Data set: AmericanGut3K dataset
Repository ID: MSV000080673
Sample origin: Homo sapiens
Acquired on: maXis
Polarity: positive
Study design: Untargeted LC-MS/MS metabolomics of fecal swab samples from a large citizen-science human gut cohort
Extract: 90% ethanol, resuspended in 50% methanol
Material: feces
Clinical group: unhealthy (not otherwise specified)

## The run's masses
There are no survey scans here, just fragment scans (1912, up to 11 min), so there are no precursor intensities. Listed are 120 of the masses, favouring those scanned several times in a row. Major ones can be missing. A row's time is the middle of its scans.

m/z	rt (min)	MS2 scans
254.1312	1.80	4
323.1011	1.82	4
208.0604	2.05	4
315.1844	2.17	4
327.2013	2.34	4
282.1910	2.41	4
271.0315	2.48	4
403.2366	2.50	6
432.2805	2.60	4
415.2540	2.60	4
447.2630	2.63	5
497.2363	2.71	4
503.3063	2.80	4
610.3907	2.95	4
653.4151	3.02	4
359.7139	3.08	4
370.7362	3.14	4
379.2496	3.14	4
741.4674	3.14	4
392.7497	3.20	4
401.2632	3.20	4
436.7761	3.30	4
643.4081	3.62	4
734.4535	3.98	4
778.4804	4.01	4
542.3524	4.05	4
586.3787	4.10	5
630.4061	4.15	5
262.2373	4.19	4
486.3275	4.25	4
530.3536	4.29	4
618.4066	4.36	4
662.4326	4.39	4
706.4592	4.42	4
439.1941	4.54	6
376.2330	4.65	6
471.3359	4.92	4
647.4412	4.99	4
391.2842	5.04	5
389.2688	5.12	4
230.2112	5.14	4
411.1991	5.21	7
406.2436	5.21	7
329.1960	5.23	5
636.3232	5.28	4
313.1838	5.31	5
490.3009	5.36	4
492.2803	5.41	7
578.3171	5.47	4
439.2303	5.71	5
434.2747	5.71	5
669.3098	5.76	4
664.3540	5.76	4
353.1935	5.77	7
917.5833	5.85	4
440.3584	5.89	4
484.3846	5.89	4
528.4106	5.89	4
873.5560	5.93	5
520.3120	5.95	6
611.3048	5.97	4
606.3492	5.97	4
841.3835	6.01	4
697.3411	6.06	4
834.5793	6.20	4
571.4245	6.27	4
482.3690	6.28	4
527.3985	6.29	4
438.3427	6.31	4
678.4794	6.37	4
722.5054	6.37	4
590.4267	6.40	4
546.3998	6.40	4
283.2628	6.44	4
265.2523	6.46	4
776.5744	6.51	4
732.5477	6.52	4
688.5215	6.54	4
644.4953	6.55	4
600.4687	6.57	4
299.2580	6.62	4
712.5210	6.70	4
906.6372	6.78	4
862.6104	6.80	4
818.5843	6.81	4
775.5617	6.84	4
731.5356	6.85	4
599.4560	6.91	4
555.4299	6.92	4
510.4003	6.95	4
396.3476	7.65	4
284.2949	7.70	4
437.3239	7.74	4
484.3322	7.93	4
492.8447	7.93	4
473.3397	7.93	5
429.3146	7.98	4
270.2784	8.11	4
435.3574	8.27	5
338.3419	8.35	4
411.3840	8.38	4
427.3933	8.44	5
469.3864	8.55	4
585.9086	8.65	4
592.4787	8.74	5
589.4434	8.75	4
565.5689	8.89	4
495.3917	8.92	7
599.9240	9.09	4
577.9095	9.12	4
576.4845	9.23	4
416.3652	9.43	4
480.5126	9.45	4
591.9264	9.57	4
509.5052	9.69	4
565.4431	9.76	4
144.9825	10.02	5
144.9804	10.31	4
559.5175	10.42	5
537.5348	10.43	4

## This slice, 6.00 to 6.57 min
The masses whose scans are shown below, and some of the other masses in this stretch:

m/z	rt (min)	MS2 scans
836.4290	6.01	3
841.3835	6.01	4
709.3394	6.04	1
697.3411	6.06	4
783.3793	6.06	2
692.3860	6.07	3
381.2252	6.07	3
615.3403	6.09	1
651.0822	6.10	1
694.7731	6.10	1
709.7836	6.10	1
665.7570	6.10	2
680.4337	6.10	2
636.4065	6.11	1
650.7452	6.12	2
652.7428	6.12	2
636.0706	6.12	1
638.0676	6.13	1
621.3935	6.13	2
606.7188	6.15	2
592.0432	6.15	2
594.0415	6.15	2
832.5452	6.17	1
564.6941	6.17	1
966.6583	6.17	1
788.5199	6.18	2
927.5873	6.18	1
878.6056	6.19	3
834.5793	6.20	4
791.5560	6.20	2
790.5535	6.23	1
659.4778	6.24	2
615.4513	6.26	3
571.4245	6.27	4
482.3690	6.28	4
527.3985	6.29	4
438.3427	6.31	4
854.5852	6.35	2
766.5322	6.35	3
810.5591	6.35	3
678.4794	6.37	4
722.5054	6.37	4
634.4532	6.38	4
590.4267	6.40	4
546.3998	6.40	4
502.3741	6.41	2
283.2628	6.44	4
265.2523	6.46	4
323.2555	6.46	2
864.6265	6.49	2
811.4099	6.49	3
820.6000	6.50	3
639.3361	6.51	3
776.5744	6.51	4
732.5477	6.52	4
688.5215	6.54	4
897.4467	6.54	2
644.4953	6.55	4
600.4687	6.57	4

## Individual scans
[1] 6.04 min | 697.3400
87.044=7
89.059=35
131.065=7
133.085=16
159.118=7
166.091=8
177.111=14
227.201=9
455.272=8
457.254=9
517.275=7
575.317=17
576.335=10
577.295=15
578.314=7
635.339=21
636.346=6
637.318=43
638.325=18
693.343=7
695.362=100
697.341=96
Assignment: Best ion formula, uncertain: C33H54NaO14+. This scan alone may not settle the call.
Peaks: 697.341: precursor; 637.318: C31H50NaO12+ loss of C2H4O2; 635.339: C32H52NaO11+ loss of CH2O3; 577.295: C29H46NaO10+ loss of C4H8O4; 517.275: C27H42NaO8+ loss of C6H12O6; 457.254: C25H38NaO6+; 227.201: C14H27O2+; 89.059: C4H9O2+; 87.044: C4H7O2+

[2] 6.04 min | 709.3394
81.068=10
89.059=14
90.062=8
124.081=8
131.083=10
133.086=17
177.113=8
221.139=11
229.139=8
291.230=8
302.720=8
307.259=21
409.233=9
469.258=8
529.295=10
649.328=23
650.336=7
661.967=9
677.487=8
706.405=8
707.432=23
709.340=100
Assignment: Best ion formula, uncertain: C34H54NaO14+. This scan alone may not settle the call.

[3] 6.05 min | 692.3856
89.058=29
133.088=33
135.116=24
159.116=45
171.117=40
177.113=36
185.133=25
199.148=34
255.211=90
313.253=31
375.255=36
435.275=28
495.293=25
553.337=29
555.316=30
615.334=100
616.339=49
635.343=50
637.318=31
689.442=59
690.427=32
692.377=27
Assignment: Best ion formula, uncertain: C33H58NO14+. This scan alone may not settle the call.
Peaks: 692.377: precursor; 615.334: C31H51O12+ loss of C2H7NO2; 555.316: C29H47O10+ loss of C4H11NO4; 553.337: C30H49O9+ loss of C3H9NO5; 495.293: C27H43O8+ loss of C6H15NO6; 435.275: C25H39O6+; 375.255: C26H33NO+•; 313.253: C22H33O+; 255.211: C19H27+; 199.148: C15H19+; 185.133: C14H17+; 171.117: C13H15+; 159.116: C12H15+; 135.116: C10H15+

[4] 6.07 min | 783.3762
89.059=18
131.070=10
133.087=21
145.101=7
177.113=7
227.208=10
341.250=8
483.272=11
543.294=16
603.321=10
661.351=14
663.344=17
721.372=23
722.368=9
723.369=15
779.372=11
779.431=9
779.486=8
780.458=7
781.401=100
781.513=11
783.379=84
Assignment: Fragments with one fitting formula: 145.101 C11H13+, 131.070 C6H11O3+, 89.059 C4H9O2+. No confident formula. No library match.

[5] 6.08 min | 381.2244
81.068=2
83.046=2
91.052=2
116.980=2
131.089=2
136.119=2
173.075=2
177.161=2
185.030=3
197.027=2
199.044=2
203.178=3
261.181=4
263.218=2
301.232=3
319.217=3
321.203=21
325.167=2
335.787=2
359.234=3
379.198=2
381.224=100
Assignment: Best ion formula, uncertain: C19H34NaO6+.
Peaks: 381.224: precursor; 321.203: C17H30NaO4+ loss of C2H4O2; 261.181: C15H26NaO2+ loss of C4H8O4; 203.178: C15H23+; 83.046: C3H8NaO+

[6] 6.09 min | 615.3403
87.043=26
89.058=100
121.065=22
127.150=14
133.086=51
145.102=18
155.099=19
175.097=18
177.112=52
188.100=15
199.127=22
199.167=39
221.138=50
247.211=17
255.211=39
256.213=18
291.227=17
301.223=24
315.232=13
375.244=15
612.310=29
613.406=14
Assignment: Best ion formula, uncertain: C31H51O12+. This scan alone may not settle the call.

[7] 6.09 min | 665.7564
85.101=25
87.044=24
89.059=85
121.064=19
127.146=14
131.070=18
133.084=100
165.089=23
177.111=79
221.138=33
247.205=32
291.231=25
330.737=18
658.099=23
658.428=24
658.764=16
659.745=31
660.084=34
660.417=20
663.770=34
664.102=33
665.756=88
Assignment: Fragments with one fitting formula: 89.059 C4H9O2+, 87.044 C4H7O2+, 85.101 C6H13+. No confident formula. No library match.

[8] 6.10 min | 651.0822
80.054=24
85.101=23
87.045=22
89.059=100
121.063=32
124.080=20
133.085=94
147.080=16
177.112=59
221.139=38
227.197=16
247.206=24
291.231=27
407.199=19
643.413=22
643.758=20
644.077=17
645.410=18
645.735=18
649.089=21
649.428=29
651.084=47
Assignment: Fragments with one fitting formula: 89.059 C4H9O2+, 87.045 C4H7O2+, 85.101 C6H13+. No confident formula. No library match.

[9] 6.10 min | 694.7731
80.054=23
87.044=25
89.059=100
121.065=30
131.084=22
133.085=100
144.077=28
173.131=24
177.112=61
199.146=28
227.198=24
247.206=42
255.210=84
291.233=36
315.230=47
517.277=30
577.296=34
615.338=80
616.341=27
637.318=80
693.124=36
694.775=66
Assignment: Fragments with one fitting formula: 89.059 C4H9O2+, 87.044 C4H7O2+. No confident formula. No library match.

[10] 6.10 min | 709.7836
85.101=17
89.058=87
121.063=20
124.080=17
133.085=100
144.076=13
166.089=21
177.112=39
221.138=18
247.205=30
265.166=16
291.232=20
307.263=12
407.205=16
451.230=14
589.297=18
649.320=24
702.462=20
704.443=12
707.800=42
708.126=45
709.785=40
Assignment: Fragments with one fitting formula: 85.101 C6H13+. No confident formula. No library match.

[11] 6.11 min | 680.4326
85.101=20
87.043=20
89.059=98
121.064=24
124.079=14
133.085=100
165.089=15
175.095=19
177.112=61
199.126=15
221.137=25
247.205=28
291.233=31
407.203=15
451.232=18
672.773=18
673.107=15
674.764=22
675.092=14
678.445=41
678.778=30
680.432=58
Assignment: Fragments with one fitting formula: 89.059 C4H9O2+, 87.043 C4H7O2+, 85.101 C6H13+. No confident formula. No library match.

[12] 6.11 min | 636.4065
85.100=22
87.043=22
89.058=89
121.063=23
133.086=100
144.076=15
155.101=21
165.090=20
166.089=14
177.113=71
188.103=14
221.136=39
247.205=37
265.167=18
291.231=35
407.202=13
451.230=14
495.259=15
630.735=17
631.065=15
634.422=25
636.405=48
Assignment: Fragments with one fitting formula: 87.043 C4H7O2+, 85.100 C6H13+. No confident formula. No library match.

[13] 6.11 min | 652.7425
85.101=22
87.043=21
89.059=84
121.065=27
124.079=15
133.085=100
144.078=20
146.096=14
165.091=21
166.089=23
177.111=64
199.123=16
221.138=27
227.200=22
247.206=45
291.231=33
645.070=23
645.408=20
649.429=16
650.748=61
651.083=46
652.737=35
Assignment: Fragments with one fitting formula: 146.096 C10H12N+, 121.065 C8H9O+, 89.059 C4H9O2+, 87.043 C4H7O2+, 85.101 C6H13+. No confident formula. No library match.

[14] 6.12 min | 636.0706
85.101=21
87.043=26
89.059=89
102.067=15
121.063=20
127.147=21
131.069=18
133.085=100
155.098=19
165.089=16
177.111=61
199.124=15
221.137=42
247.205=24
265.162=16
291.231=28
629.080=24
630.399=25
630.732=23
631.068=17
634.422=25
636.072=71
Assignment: Fragments with one fitting formula: 127.147 C9H19+, 89.059 C4H9O2+, 87.043 C4H7O2+, 85.101 C6H13+. No confident formula. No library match.

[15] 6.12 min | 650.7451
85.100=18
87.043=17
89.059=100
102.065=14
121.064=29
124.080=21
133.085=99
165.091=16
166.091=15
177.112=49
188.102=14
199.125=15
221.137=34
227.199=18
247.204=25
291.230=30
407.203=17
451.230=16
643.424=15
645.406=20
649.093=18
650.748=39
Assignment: Fragments with one fitting formula: 102.065 C3H8N3O+, 89.059 C4H9O2+, 85.100 C6H13+. No confident formula. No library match.

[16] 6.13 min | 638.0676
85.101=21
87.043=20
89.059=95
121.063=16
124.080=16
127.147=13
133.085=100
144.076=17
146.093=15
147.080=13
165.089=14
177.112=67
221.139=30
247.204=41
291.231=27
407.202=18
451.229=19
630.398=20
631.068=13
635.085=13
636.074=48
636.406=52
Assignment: Fragments with one fitting formula: 144.076 C5H10N3O2+, 127.147 C9H19+, 89.059 C4H9O2+, 85.101 C6H13+. No confident formula. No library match.

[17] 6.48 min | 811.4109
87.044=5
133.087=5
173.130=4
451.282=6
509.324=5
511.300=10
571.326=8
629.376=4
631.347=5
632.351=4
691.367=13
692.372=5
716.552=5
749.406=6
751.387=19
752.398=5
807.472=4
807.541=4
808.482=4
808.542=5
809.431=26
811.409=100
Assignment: Best ion formula, uncertain: C39H64NaO16+. This scan alone may not settle the call.
Peaks: 811.409: precursor; 751.387: C37H60NaO14+ loss of C2H4O2; 749.406: C38H62NaO13+ loss of CH2O3; 632.351: C33H53NaO10+•; 631.347: C33H52NaO10+ loss of C6H12O6; 571.326: C31H48NaO8+; 511.300: C29H44NaO6+; 509.324: C30H46NaO5+; 451.282: C27H40NaO4+; 87.044: C4H7O2+

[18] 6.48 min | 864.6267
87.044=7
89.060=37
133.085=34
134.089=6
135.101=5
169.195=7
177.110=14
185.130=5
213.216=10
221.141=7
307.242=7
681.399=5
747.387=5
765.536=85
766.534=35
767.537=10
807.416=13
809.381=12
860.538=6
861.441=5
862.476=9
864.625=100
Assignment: Best ion formula, uncertain: C42H90NO16+. This scan alone may not settle the call.
Peaks: 864.625: precursor; 766.534: C39H76NO13+; 765.536: C40H77O13+; 307.242: C23H31+; 169.195: C12H25+; 135.101: C6H15O3+; 89.060: C4H9O2+; 87.044: C4H7O2+

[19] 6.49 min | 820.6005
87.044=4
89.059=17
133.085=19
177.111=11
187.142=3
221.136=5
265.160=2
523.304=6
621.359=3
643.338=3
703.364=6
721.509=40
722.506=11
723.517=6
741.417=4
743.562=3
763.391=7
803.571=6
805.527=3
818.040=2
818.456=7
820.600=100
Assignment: Best ion formula, uncertain: C40H86NO15+. This scan alone may not settle the call.
Peaks: 820.600: precursor; 803.571: C40H83O15+ loss of NH3; 722.506: C37H72NO12+; 721.509: C38H73O12+; 265.160: C19H21O+; 89.059: C4H9O2+; 87.044: C4H7O2+

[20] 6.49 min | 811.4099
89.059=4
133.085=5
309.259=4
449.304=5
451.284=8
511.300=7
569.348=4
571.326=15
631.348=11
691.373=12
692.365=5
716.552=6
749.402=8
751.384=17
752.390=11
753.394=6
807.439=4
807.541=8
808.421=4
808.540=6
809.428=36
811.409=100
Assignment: Best ion formula, uncertain: C39H64NaO16+.

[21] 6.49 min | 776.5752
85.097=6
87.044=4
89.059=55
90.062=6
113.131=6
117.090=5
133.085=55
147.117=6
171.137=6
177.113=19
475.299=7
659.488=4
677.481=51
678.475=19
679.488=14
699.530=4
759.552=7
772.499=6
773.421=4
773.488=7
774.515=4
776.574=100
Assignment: Best ion formula, uncertain: C38H82NO14+.
Peaks: 776.574: precursor; 678.475: C35H68NO11+; 677.481: C36H69O11+; 171.137: C10H19O2+; 147.117: C11H15+; 117.090: C6H13O2+; 89.059: C4H9O2+; 87.044: C4H7O2+

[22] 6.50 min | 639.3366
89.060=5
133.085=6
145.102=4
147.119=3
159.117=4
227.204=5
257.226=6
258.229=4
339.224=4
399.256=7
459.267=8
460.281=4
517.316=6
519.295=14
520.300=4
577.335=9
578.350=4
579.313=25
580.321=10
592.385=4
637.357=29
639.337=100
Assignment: Best ion formula, uncertain: C31H52NaO12+. This scan alone may not settle the call.
Peaks: 639.337: precursor; 579.313: C29H48NaO10+ loss of C2H4O2; 577.335: C30H50NaO9+ loss of CH2O3; 519.295: C29H43O8+; 517.316: C30H45O7+; 460.281: C25H41NaO6+•; 399.256: C18H39O9+; 257.226: C19H29+; 159.117: C12H15+; 145.102: C11H13+; 89.060: C4H9O2+

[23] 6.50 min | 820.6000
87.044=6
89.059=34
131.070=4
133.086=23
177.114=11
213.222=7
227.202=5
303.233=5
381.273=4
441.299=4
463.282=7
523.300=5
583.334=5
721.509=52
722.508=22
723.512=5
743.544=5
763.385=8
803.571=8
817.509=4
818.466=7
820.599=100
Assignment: Best ion formula, uncertain: C40H86NO15+. This scan alone may not settle the call.
Peaks: 820.599: precursor; 803.571: C40H83O15+ loss of NH3; 722.508: C37H72NO12+; 721.509: C38H73O12+; 441.299: C28H41O4+; 303.233: C20H31O2+; 213.222: C14H29O+; 131.070: C6H11O3+; 89.059: C4H9O2+; 87.044: C4H7O2+

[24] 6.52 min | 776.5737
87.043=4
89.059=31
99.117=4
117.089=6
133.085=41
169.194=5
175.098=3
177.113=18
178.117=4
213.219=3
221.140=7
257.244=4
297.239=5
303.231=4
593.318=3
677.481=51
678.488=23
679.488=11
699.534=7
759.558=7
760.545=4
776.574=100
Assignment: Best ion formula, uncertain: C38H82NO14+.
Ranked candidates for C38H78O14 [M+NH4]+: CCCCCCCCCCCCOCCOCCOCCOCCOCCOCCOCCOCCOCCOCCOCCOCCOCCO (0.49); something else (0.51)
Peaks: 776.574: precursor; 760.545: C37H78NO14+ loss of CH4; 677.481: C36H69O11+; 303.231: C20H31O2+; 221.140: C13H19NO2+•; 169.194: C12H25+; 99.117: C7H15+; 89.059: C4H9O2+; 87.043: C4H7O2+

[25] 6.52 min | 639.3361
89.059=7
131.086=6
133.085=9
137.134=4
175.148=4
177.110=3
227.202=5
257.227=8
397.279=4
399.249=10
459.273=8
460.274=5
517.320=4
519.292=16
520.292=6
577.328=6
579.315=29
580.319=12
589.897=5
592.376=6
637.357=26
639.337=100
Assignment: Best ion formula, uncertain: C31H52NaO12+. This scan alone may not settle the call.
Peaks: 639.337: precursor; 517.320: C23H49O12+ loss of C8H3Na; 459.273: C25H40NaO6+ loss of C6H12O6; 399.249: C23H36NaO4+; 397.279: C19H41O8+; 257.227: C19H29+; 175.148: C13H19+; 131.086: C10H11+; 89.059: C4H9O2+

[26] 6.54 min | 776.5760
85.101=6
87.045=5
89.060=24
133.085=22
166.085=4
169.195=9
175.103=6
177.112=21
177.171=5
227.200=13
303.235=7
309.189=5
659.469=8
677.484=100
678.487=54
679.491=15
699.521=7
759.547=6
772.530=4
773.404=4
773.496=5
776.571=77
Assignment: Best ion formula, uncertain: C38H82NO14+. This scan alone may not settle the call.
Ranked candidates for C38H78O14 [M+NH4]+: CCCCCCCCCCCCOCCOCCOCCOCCOCCOCCOCCOCCOCCOCCOCCOCCOCCO (0.13); something else (0.87)
Peaks: 776.571: precursor; 759.547: C38H79O14+ loss of NH3; 699.521: C36H75O12+ loss of C2H7NO2; 677.484: C36H69O11+; 659.469: C36H67O10+; 309.189: C14H29O7+; 227.200: C14H27O2+; 169.195: C12H25+; 166.085: C9H12NO2+; 89.060: C4H9O2+; 85.101: C6H13+

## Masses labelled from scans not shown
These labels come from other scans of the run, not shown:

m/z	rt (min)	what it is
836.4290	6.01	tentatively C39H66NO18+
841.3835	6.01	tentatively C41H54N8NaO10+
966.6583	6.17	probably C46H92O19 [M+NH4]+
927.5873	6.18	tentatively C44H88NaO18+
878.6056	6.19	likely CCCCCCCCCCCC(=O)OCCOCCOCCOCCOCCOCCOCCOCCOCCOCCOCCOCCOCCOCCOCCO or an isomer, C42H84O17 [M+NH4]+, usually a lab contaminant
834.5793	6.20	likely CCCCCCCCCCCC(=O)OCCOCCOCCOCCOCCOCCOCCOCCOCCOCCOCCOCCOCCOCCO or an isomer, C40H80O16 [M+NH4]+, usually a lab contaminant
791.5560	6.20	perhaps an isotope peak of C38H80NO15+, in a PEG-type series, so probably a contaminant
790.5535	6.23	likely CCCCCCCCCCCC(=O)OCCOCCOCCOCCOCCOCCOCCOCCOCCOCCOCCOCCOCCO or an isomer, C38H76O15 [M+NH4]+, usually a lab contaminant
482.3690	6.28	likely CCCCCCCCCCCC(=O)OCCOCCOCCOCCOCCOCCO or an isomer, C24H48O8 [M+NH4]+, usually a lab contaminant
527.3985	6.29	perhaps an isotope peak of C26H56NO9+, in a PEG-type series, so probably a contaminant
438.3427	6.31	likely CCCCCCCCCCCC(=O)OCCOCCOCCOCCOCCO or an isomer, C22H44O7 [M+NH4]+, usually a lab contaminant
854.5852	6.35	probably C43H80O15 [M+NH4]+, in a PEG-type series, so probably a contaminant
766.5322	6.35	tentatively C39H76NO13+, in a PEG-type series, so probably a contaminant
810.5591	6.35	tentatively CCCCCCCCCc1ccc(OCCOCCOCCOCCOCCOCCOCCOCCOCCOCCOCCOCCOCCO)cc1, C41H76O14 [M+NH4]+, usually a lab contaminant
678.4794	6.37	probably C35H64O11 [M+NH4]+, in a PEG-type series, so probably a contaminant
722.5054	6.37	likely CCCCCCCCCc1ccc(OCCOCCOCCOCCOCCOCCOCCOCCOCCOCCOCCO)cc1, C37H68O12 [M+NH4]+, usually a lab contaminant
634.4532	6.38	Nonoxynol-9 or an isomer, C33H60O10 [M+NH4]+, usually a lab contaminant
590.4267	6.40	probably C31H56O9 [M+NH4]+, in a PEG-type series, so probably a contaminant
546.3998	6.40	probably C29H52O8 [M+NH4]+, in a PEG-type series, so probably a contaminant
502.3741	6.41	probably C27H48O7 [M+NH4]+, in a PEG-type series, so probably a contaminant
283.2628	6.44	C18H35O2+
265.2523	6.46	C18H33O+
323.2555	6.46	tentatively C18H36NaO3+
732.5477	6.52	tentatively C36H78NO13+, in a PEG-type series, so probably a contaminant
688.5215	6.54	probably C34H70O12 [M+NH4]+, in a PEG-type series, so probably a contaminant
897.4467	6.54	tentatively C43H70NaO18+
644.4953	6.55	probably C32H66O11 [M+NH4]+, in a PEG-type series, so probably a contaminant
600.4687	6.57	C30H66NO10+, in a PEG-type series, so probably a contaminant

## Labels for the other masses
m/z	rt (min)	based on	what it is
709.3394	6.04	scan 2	tentatively C34H54NaO14+
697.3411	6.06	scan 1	tentatively C33H54NaO14+
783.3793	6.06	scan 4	unassigned
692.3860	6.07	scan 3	tentatively C33H58NO14+
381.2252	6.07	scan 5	tentatively C19H34NaO6+
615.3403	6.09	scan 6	tentatively C31H51O12+
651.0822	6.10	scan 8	unassigned
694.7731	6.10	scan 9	unassigned
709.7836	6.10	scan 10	unassigned
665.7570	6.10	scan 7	unassigned
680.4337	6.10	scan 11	unassigned
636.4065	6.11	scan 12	unassigned
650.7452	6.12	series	likely an ethoxylated polymer, one of a series 44.026 Da apart in neutral mass
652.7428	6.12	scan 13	unassigned
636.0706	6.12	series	likely an ethoxylated polymer, one of a series 44.026 Da apart in neutral mass
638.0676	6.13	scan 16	unassigned
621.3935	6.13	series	likely an ethoxylated polymer, one of a series 44.026 Da apart in neutral mass
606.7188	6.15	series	likely an ethoxylated polymer, one of a series 44.026 Da apart in neutral mass
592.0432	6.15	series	likely an ethoxylated polymer, one of a series 44.026 Da apart in neutral mass
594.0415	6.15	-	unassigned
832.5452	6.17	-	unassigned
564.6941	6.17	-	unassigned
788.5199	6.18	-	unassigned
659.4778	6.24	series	likely an ethoxylated polymer, one of a series 44.026 Da apart in neutral mass
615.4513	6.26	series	likely an ethoxylated polymer, one of a series 44.026 Da apart in neutral mass
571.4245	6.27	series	likely an ethoxylated polymer, one of a series 44.026 Da apart in neutral mass
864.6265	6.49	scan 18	tentatively C42H90NO16+, in a PEG-type series, so probably a contaminant
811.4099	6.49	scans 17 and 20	tentatively C39H64NaO16+
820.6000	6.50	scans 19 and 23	tentatively C40H86NO15+, in a PEG-type series, so probably a contaminant
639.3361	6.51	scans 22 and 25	tentatively C31H52NaO12+
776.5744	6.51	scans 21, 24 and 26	tentatively C38H82NO14+, in a PEG-type series, so probably a contaminant